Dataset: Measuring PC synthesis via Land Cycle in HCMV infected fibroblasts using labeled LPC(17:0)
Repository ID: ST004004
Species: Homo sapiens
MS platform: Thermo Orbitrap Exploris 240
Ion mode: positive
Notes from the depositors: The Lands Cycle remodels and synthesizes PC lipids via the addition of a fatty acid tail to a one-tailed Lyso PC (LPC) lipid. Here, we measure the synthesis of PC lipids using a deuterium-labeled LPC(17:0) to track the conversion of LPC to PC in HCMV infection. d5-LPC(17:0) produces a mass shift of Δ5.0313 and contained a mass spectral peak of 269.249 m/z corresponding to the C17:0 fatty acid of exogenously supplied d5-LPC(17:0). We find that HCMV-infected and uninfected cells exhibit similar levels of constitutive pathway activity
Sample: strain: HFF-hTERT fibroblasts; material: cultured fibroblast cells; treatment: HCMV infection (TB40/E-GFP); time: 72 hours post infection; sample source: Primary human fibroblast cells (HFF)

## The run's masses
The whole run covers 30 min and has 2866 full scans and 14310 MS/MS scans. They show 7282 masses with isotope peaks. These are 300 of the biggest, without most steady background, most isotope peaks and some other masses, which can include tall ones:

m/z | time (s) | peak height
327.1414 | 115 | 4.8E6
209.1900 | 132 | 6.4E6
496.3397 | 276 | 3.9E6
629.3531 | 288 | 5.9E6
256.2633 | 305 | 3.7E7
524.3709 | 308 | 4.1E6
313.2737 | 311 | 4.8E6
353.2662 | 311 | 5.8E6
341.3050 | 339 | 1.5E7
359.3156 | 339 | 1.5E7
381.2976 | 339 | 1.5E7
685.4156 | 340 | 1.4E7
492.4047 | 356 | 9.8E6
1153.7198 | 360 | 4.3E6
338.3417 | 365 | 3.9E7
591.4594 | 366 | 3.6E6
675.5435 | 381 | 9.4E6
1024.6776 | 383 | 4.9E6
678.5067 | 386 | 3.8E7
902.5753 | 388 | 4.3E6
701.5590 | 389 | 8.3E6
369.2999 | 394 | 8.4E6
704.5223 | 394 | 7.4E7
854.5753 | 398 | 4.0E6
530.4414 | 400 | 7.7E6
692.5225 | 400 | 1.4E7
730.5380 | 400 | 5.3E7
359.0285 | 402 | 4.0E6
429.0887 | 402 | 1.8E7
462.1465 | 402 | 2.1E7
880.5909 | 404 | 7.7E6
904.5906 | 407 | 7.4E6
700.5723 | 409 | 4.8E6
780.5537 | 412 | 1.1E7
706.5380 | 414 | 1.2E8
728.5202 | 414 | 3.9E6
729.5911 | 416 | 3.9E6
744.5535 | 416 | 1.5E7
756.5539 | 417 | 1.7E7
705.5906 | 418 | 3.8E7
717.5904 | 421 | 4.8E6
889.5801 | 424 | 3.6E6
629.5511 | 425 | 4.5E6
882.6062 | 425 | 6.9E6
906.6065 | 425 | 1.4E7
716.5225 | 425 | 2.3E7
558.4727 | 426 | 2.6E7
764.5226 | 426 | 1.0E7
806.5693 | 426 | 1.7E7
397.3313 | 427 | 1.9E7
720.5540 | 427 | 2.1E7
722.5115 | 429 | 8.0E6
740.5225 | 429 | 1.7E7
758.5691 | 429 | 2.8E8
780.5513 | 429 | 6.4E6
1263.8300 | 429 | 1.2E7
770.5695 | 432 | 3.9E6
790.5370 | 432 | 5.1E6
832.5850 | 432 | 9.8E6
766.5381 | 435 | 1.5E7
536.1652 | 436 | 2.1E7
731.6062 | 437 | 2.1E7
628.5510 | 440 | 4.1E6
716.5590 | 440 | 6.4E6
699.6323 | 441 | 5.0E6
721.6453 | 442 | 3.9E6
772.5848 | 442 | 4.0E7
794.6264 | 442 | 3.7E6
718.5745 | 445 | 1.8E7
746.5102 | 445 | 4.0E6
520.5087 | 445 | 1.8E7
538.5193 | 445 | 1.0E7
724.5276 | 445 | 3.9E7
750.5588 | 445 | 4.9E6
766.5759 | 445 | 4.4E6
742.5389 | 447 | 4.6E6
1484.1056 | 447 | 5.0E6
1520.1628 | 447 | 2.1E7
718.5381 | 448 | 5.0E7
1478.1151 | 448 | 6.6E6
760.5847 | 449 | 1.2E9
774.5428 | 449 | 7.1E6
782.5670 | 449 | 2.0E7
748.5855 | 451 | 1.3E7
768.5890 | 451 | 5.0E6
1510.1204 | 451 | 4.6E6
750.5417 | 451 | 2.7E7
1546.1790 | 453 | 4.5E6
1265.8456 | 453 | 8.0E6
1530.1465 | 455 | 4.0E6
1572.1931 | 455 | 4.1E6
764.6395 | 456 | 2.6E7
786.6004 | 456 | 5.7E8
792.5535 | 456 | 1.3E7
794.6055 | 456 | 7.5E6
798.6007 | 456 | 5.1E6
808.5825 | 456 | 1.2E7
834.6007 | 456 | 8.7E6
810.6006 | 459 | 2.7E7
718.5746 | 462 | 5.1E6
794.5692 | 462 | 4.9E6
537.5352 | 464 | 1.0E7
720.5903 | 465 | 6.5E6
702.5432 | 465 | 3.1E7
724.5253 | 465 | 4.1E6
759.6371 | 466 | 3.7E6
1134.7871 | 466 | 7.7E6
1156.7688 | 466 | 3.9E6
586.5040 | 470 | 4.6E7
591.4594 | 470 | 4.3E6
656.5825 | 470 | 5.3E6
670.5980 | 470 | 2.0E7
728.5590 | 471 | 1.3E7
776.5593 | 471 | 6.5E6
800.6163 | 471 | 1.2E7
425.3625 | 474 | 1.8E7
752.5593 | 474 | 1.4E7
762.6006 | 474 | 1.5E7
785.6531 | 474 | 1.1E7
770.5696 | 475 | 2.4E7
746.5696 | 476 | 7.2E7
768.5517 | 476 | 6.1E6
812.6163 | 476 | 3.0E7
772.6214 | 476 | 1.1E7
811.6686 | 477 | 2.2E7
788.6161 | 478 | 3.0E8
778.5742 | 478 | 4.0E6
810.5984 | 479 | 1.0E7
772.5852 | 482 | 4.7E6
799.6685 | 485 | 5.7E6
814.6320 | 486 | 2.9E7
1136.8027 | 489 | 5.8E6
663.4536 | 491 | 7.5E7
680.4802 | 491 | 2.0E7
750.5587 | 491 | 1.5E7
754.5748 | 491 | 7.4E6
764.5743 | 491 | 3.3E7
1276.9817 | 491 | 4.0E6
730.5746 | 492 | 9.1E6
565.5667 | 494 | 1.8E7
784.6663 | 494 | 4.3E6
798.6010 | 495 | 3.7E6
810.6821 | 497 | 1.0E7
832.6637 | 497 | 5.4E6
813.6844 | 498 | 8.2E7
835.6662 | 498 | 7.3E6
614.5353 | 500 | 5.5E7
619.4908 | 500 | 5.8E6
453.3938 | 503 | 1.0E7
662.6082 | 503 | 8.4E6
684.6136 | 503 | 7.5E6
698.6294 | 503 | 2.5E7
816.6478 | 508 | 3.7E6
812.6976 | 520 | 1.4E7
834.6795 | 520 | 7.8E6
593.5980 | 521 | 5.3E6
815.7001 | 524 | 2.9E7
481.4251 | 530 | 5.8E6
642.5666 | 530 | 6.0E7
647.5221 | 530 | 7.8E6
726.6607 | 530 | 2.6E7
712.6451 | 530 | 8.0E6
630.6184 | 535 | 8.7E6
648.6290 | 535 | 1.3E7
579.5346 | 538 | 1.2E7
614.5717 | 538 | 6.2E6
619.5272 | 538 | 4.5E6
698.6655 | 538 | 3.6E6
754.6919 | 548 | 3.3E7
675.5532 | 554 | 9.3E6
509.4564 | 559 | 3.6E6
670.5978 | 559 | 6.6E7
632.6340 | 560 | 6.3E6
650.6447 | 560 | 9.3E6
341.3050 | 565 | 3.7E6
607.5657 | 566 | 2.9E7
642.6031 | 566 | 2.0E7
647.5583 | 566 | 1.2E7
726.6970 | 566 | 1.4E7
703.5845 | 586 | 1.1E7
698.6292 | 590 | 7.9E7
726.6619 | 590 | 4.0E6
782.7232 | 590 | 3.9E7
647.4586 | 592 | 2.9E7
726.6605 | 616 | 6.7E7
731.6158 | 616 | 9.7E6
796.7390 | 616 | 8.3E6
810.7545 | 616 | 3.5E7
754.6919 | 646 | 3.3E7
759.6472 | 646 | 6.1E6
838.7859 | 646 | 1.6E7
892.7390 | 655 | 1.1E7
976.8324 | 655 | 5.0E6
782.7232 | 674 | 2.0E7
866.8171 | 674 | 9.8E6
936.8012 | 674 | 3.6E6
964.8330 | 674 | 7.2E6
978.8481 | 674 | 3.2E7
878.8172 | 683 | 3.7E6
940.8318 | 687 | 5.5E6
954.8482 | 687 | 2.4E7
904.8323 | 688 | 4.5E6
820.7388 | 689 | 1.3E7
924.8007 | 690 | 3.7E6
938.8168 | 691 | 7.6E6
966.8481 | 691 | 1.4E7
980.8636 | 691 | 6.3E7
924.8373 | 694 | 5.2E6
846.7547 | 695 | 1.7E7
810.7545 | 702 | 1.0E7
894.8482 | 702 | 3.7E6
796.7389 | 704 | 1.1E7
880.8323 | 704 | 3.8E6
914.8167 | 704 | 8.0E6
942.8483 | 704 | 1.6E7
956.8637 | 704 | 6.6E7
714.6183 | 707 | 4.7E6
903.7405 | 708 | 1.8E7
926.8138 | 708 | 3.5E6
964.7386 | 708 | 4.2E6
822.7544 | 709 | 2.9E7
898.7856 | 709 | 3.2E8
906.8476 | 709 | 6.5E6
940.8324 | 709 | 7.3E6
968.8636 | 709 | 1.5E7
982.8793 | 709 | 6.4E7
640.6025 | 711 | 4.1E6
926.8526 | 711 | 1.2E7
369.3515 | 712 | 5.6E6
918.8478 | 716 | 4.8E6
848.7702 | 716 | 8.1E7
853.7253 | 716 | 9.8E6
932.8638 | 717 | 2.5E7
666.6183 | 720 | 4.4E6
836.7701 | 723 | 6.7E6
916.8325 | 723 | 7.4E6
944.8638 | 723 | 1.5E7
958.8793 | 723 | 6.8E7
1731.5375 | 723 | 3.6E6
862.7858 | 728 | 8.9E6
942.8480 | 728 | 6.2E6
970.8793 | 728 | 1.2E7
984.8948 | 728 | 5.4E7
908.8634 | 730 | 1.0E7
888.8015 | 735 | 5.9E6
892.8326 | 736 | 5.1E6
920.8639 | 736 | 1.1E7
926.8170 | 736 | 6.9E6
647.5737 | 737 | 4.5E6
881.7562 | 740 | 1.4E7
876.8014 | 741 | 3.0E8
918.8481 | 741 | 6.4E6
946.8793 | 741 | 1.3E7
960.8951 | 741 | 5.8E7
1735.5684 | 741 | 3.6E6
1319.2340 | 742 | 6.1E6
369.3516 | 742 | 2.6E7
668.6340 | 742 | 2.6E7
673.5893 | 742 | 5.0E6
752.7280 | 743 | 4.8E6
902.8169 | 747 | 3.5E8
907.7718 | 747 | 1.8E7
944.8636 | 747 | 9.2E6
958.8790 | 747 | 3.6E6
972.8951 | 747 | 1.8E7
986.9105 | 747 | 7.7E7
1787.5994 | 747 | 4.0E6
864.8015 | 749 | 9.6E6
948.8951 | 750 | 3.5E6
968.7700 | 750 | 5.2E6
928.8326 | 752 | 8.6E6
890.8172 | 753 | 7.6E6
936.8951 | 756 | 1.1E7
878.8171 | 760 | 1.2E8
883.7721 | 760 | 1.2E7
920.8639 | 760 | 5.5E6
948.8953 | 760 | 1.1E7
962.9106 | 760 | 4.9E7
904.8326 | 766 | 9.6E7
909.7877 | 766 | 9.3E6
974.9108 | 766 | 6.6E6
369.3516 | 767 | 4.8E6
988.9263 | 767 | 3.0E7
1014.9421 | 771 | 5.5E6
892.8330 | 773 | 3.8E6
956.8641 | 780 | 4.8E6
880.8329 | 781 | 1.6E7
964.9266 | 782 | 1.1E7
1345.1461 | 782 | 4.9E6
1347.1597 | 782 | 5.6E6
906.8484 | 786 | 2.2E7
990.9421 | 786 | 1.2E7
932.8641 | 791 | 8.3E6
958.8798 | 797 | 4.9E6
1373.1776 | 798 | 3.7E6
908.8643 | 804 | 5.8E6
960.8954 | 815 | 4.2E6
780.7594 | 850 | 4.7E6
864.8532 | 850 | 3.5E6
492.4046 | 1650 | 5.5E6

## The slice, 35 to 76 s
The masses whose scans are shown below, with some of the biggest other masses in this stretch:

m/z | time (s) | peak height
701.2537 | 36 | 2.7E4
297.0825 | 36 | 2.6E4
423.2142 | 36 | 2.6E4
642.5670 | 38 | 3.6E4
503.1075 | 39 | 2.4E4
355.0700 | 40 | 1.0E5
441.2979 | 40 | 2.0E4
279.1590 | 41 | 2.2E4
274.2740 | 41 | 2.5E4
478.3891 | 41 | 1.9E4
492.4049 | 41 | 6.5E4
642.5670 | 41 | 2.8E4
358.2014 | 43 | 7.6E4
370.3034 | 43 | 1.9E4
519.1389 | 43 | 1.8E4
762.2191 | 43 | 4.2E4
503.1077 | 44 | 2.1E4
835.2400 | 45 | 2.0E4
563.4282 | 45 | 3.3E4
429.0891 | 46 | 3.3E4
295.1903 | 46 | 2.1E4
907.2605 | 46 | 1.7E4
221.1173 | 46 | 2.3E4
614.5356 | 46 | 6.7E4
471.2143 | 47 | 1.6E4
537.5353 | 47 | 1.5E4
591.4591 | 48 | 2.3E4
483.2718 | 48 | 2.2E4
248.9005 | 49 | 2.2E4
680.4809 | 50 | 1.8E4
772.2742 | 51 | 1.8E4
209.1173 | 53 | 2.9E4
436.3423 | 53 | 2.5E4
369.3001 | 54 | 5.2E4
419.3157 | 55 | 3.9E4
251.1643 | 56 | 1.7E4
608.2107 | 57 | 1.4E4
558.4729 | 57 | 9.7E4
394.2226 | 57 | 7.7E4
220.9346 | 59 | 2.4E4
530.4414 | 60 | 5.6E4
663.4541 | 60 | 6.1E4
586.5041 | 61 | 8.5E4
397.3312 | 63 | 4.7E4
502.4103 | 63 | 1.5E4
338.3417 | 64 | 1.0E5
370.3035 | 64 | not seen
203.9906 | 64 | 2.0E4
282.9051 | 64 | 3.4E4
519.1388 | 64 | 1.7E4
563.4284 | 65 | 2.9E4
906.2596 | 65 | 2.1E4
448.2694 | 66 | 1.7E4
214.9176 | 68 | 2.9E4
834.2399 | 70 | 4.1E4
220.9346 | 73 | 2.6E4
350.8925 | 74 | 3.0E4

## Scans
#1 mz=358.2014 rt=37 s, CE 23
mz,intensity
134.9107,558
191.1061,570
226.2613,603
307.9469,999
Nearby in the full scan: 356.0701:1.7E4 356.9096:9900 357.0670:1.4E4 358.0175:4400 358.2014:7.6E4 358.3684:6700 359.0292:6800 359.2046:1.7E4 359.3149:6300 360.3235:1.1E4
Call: Composition C21H28NO4+; not identified further.

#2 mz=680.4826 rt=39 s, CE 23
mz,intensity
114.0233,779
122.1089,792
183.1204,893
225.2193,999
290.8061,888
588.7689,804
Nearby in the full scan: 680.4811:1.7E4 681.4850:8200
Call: Tentative composition C42H67NO4P+. Another ion of the same compound would help confirm this. Some main peaks are unassigned, so the spectrum may be mixed.

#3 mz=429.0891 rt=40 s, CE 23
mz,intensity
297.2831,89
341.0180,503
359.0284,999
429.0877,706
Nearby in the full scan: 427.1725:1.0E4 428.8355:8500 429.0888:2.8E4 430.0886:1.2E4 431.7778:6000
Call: Likely siloxane background ion. This scan alone may not settle the call. (p = 0.93)

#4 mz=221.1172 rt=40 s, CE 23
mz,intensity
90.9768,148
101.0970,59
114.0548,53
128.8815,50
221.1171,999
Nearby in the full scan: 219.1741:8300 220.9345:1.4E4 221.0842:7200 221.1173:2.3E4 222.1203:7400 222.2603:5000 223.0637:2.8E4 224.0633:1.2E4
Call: Composition C13H17O3+; not identified further. Possibly formed in the source.

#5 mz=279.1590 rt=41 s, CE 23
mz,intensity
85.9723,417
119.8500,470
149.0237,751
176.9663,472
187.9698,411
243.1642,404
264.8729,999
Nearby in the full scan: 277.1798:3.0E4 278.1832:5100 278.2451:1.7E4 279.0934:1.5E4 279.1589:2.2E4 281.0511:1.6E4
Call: Tentative composition C16H23O4+. Some main peaks are unassigned, so the spectrum may be mixed.

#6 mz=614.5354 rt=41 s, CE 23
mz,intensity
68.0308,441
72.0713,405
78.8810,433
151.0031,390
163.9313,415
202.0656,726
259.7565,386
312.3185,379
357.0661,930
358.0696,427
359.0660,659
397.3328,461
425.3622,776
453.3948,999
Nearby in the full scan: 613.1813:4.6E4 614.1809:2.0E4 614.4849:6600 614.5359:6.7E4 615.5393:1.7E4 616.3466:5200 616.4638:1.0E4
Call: Tentative composition C36H72NO6+.

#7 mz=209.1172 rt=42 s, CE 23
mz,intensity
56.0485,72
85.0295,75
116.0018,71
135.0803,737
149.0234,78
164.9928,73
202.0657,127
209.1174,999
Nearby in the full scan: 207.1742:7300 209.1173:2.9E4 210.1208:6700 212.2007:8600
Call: Likely formula C12H16O3 ([M+H]+, ion C12H17O3+). This scan alone may not settle the call. (p = 0.72).
Assigned peaks: 209.1174 C12H17O3+ precursor | 135.0803 C9H11O+

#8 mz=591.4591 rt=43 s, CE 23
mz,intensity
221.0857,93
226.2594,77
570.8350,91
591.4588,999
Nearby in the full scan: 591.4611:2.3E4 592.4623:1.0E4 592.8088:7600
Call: Tentative composition C34H64NaO6+. Another ion of the same compound would help confirm this.

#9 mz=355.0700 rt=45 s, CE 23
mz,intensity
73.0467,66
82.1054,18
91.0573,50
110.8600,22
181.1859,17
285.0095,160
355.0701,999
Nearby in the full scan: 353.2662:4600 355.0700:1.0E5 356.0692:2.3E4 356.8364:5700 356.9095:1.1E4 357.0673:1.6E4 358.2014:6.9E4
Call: Likely siloxane background ion. (p = 0.95)

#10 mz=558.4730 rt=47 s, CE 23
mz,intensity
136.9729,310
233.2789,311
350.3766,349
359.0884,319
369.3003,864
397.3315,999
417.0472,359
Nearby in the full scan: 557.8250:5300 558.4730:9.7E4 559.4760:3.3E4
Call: Tentative composition C32H64NO6+.
Assigned peaks: 397.3315 C24H45O4+ | 369.3003 C22H41O4+

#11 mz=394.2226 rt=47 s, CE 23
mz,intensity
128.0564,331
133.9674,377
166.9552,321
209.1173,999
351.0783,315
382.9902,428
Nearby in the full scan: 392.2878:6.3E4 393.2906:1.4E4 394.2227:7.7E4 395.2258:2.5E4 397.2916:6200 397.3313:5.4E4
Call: Tentative composition C21H32NO6+. Another ion of the same compound would help confirm this. Some main peaks are unassigned, so the spectrum may be mixed.

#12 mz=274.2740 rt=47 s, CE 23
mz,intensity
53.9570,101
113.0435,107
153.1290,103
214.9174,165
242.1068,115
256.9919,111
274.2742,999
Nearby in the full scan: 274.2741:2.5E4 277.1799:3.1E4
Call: Tentative composition C16H36NO2+.

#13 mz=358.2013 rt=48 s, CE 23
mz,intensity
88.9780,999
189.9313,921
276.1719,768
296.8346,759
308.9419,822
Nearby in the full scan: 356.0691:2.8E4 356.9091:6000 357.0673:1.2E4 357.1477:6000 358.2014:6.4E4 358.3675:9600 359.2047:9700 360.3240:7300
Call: Tentative composition C21H28NO4+. This scan alone may not settle the call.

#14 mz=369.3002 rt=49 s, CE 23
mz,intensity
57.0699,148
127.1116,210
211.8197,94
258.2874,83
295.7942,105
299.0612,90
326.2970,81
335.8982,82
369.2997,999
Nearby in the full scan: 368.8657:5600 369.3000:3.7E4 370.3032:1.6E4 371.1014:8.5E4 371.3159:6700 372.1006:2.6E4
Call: Tentative composition C22H41O4+. Possibly formed in the source.

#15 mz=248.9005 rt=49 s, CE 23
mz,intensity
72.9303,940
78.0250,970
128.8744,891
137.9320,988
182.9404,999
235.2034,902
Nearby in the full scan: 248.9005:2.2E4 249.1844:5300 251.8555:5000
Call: Likely inorganic or metal-containing ion. (p = 0.65)

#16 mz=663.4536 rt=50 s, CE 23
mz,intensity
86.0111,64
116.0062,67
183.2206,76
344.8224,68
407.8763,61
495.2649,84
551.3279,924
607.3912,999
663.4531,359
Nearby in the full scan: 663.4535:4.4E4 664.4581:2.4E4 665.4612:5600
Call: Likely Tris(2,4-di-tert-butylphenyl)phosphate, CC(C)(C)c1ccc(OP(=O)(Oc2ccc(C(C)(C)C)cc2C(C)(C)C)Oc2ccc(C(C)(C)C)cc2C(C)(C)C)c(C(C)(C)C)c1 (C42H63O4P, [M+H]+). (p = 0.76). Likely class: Organic phosphoric acids and derivatives.
Ranked candidates for C42H63O4P [M+H]+: Tris(2,4-di-tert-butylphenyl)phosphate, CC(C)(C)c1ccc(OP(=O)(Oc2ccc(C(C)(C)C)cc2C(C)(C)C)Oc2ccc(C(C)(C)C)cc2C(C)(C)C)c(C(C)(C)C)c1 76% | something else 24%
Assigned peaks: 663.4531 C42H64O4P+ precursor | 607.3912 C38H56O4P+ | 551.3279 C34H48O4P+ | 495.2649 C30H40O4P+

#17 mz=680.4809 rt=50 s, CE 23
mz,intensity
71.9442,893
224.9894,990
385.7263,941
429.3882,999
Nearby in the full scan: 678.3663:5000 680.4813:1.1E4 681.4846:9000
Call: Tentative composition C42H67NO4P+. Another ion of the same compound would help confirm this. Some main peaks are unassigned, so the spectrum may be mixed.

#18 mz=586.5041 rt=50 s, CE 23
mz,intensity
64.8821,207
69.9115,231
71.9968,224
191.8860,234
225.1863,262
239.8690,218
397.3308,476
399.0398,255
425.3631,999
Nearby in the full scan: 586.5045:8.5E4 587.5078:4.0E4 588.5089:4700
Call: Tentative composition C34H68NO6+.

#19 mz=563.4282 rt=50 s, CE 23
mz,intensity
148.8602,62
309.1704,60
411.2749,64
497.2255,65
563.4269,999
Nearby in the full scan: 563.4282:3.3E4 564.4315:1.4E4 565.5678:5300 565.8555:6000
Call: Tentative composition C32H60NaO6+. Another ion of the same compound would help confirm this.

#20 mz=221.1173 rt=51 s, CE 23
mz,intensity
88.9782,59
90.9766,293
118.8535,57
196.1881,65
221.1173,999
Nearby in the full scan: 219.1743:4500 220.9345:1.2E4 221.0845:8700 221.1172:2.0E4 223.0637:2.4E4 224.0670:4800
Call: Tentative composition C13H17O3+. Possibly formed in the source. The spectrum may be mixed.

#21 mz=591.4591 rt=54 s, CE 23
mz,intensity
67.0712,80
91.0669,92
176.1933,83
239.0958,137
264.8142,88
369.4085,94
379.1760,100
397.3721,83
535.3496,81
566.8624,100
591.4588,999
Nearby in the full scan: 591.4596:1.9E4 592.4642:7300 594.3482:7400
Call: Tentative composition C34H64NaO6+. Another ion of the same compound would help confirm this.

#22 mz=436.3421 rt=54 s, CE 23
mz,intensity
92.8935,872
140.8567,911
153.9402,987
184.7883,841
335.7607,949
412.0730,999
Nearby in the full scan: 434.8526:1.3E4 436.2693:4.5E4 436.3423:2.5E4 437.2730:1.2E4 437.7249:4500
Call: Tentative composition C26H46NO4+. Some main peaks are unassigned, so the spectrum may be mixed. The spectrum may be mixed.

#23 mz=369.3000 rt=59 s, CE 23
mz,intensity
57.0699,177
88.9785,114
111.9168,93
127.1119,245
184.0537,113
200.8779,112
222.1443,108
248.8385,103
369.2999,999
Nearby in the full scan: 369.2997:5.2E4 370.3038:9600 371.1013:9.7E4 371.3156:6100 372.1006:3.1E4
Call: Tentative composition C22H41O4+. Possibly formed in the source.

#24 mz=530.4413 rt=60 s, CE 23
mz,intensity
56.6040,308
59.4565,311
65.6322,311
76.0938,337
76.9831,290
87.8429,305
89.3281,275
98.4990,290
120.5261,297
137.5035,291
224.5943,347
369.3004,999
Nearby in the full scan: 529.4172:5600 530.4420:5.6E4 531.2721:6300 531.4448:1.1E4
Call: Tentative composition C30H60NO6+. Some main peaks are unassigned, so the spectrum may be mixed.

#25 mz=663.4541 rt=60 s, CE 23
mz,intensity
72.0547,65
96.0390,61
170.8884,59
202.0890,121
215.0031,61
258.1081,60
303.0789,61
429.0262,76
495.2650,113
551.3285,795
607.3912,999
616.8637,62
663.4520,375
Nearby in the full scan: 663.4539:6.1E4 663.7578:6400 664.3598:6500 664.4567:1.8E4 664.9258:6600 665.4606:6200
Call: Likely Tris(2,4-di-tert-butylphenyl)phosphate, CC(C)(C)c1ccc(OP(=O)(Oc2ccc(C(C)(C)C)cc2C(C)(C)C)Oc2ccc(C(C)(C)C)cc2C(C)(C)C)c(C(C)(C)C)c1 (C42H63O4P, [M+H]+). (p = 0.75). Likely class: Organic phosphoric acids and derivatives.
Ranked candidates for C42H63O4P [M+H]+: Tris(2,4-di-tert-butylphenyl)phosphate, CC(C)(C)c1ccc(OP(=O)(Oc2ccc(C(C)(C)C)cc2C(C)(C)C)Oc2ccc(C(C)(C)C)cc2C(C)(C)C)c(C(C)(C)C)c1 75% | something else 25%
Assigned peaks: 663.4520 C42H64O4P+ precursor | 607.3912 C38H56O4P+ | 551.3285 C34H48O4P+ | 495.2650 C30H40O4P+ | 303.0789 C16H16O4P+

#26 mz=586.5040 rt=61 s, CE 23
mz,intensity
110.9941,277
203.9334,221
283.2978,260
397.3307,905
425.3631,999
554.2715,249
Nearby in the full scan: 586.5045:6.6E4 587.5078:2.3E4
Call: Composition C34H68NO6+; not identified further. (p = 0.93). Likely class: Glycerolipids.
Assigned peaks: 425.3631 C26H49O4+ | 397.3307 C24H45O4+

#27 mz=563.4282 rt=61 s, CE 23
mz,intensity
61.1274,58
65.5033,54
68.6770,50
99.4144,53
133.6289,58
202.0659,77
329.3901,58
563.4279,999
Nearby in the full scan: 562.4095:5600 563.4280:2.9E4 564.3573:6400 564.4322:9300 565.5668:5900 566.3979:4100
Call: Composition C32H60NaO6+; not identified further. Another ion of the same compound would help confirm this.

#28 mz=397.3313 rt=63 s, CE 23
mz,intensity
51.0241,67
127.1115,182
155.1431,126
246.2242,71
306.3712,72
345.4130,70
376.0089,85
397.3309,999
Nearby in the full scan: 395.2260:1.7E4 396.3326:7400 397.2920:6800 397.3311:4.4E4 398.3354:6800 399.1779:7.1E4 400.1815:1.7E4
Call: Tentative composition C24H45O4+. Possibly formed in the source.

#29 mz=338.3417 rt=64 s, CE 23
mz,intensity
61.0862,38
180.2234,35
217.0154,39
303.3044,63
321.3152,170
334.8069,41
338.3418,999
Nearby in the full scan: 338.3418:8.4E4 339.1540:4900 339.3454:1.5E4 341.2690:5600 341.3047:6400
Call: Composition C22H44NO+; not identified further. (p = 0.98).
Assigned peaks: 338.3418 C22H44NO+ precursor | 321.3152 C22H41O+ | 303.3044 C22H39+

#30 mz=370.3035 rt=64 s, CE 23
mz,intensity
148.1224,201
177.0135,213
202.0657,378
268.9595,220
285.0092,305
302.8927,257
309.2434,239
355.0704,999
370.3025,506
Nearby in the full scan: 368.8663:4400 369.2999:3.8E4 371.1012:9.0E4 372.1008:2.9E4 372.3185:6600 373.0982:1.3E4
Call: Tentative composition C22H41O4+. The selected precursor is its M+1 isotope peak.

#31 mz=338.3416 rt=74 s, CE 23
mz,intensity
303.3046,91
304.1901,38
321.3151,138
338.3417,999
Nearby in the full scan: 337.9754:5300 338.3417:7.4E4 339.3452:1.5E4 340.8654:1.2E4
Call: Composition C22H44NO+; not identified further. (p = 1.00).
Assigned peaks: 338.3417 C22H44NO+ precursor | 321.3151 C22H41O+ | 303.3046 C22H39+

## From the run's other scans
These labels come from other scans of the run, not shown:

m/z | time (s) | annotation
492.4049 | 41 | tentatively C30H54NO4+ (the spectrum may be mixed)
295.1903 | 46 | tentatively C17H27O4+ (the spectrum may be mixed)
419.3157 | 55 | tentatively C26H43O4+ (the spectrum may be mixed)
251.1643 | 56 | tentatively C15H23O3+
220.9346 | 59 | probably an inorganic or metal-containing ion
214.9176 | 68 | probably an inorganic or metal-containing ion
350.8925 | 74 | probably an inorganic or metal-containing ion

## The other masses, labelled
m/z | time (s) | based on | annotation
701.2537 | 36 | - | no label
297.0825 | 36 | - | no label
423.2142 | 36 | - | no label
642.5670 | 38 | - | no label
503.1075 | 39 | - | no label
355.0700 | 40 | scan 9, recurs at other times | probably a siloxane background ion (perhaps background, or a peak's tail)
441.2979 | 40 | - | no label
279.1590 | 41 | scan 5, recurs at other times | tentatively C16H23O4+ (the spectrum may be mixed) (perhaps background, or a peak's tail)
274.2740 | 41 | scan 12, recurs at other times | tentatively C16H36NO2+ (perhaps background, or a peak's tail)
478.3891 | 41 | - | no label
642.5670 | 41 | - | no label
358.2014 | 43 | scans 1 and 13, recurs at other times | probably C21H28NO4+ (perhaps background, or a peak's tail)
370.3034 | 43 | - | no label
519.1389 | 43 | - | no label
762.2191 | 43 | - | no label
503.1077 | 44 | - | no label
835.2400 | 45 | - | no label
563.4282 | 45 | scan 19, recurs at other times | tentatively C32H60NaO6+ (perhaps background, or a peak's tail)
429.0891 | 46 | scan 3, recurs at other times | probably a siloxane background ion (perhaps background, or a peak's tail)
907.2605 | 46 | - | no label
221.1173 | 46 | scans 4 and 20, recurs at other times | probably C13H17O3+ (perhaps background, or a peak's tail)
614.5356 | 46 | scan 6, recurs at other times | tentatively C36H72NO6+ (perhaps background, or a peak's tail)
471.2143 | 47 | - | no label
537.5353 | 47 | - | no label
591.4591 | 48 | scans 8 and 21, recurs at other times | tentatively C34H64NaO6+ (perhaps background, or a peak's tail)
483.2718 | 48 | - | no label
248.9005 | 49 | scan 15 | probably an inorganic or metal-containing ion
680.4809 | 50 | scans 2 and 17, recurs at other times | tentatively C42H67NO4P+ (the spectrum may be mixed) (perhaps background, or a peak's tail)
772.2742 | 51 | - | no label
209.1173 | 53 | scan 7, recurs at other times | probably C12H16O3 [M+H]+ (perhaps background, or a peak's tail)
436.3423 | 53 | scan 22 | tentatively C26H46NO4+ (the spectrum may be mixed)
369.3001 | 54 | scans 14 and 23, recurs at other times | tentatively C22H41O4+ (perhaps background, or a peak's tail)
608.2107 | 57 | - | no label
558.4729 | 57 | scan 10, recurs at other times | tentatively C32H64NO6+ (perhaps background, or a peak's tail)
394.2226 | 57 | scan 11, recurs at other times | tentatively C21H32NO6+ (the spectrum may be mixed) (perhaps background, or a peak's tail)
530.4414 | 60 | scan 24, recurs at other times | tentatively C30H60NO6+ (the spectrum may be mixed) (perhaps background, or a peak's tail)
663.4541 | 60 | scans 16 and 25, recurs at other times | likely Tris(2,4-di-tert-butylphenyl)phosphate, C42H63O4P [M+H]+, usually a lab contaminant (perhaps background, or a peak's tail)
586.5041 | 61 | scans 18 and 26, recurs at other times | tentatively C34H68NO6+ (perhaps background, or a peak's tail)
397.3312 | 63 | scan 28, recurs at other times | tentatively C24H45O4+ (perhaps background, or a peak's tail)
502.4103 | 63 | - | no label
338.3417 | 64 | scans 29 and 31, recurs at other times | C22H44NO+ (perhaps background, or a peak's tail)
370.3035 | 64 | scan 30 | perhaps an isotope peak of C22H41O4+ (not in the survey scan, so doubtful)
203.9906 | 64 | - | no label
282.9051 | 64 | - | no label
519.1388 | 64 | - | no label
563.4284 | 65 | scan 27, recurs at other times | probably C32H60NaO6+ (perhaps background, or a peak's tail)
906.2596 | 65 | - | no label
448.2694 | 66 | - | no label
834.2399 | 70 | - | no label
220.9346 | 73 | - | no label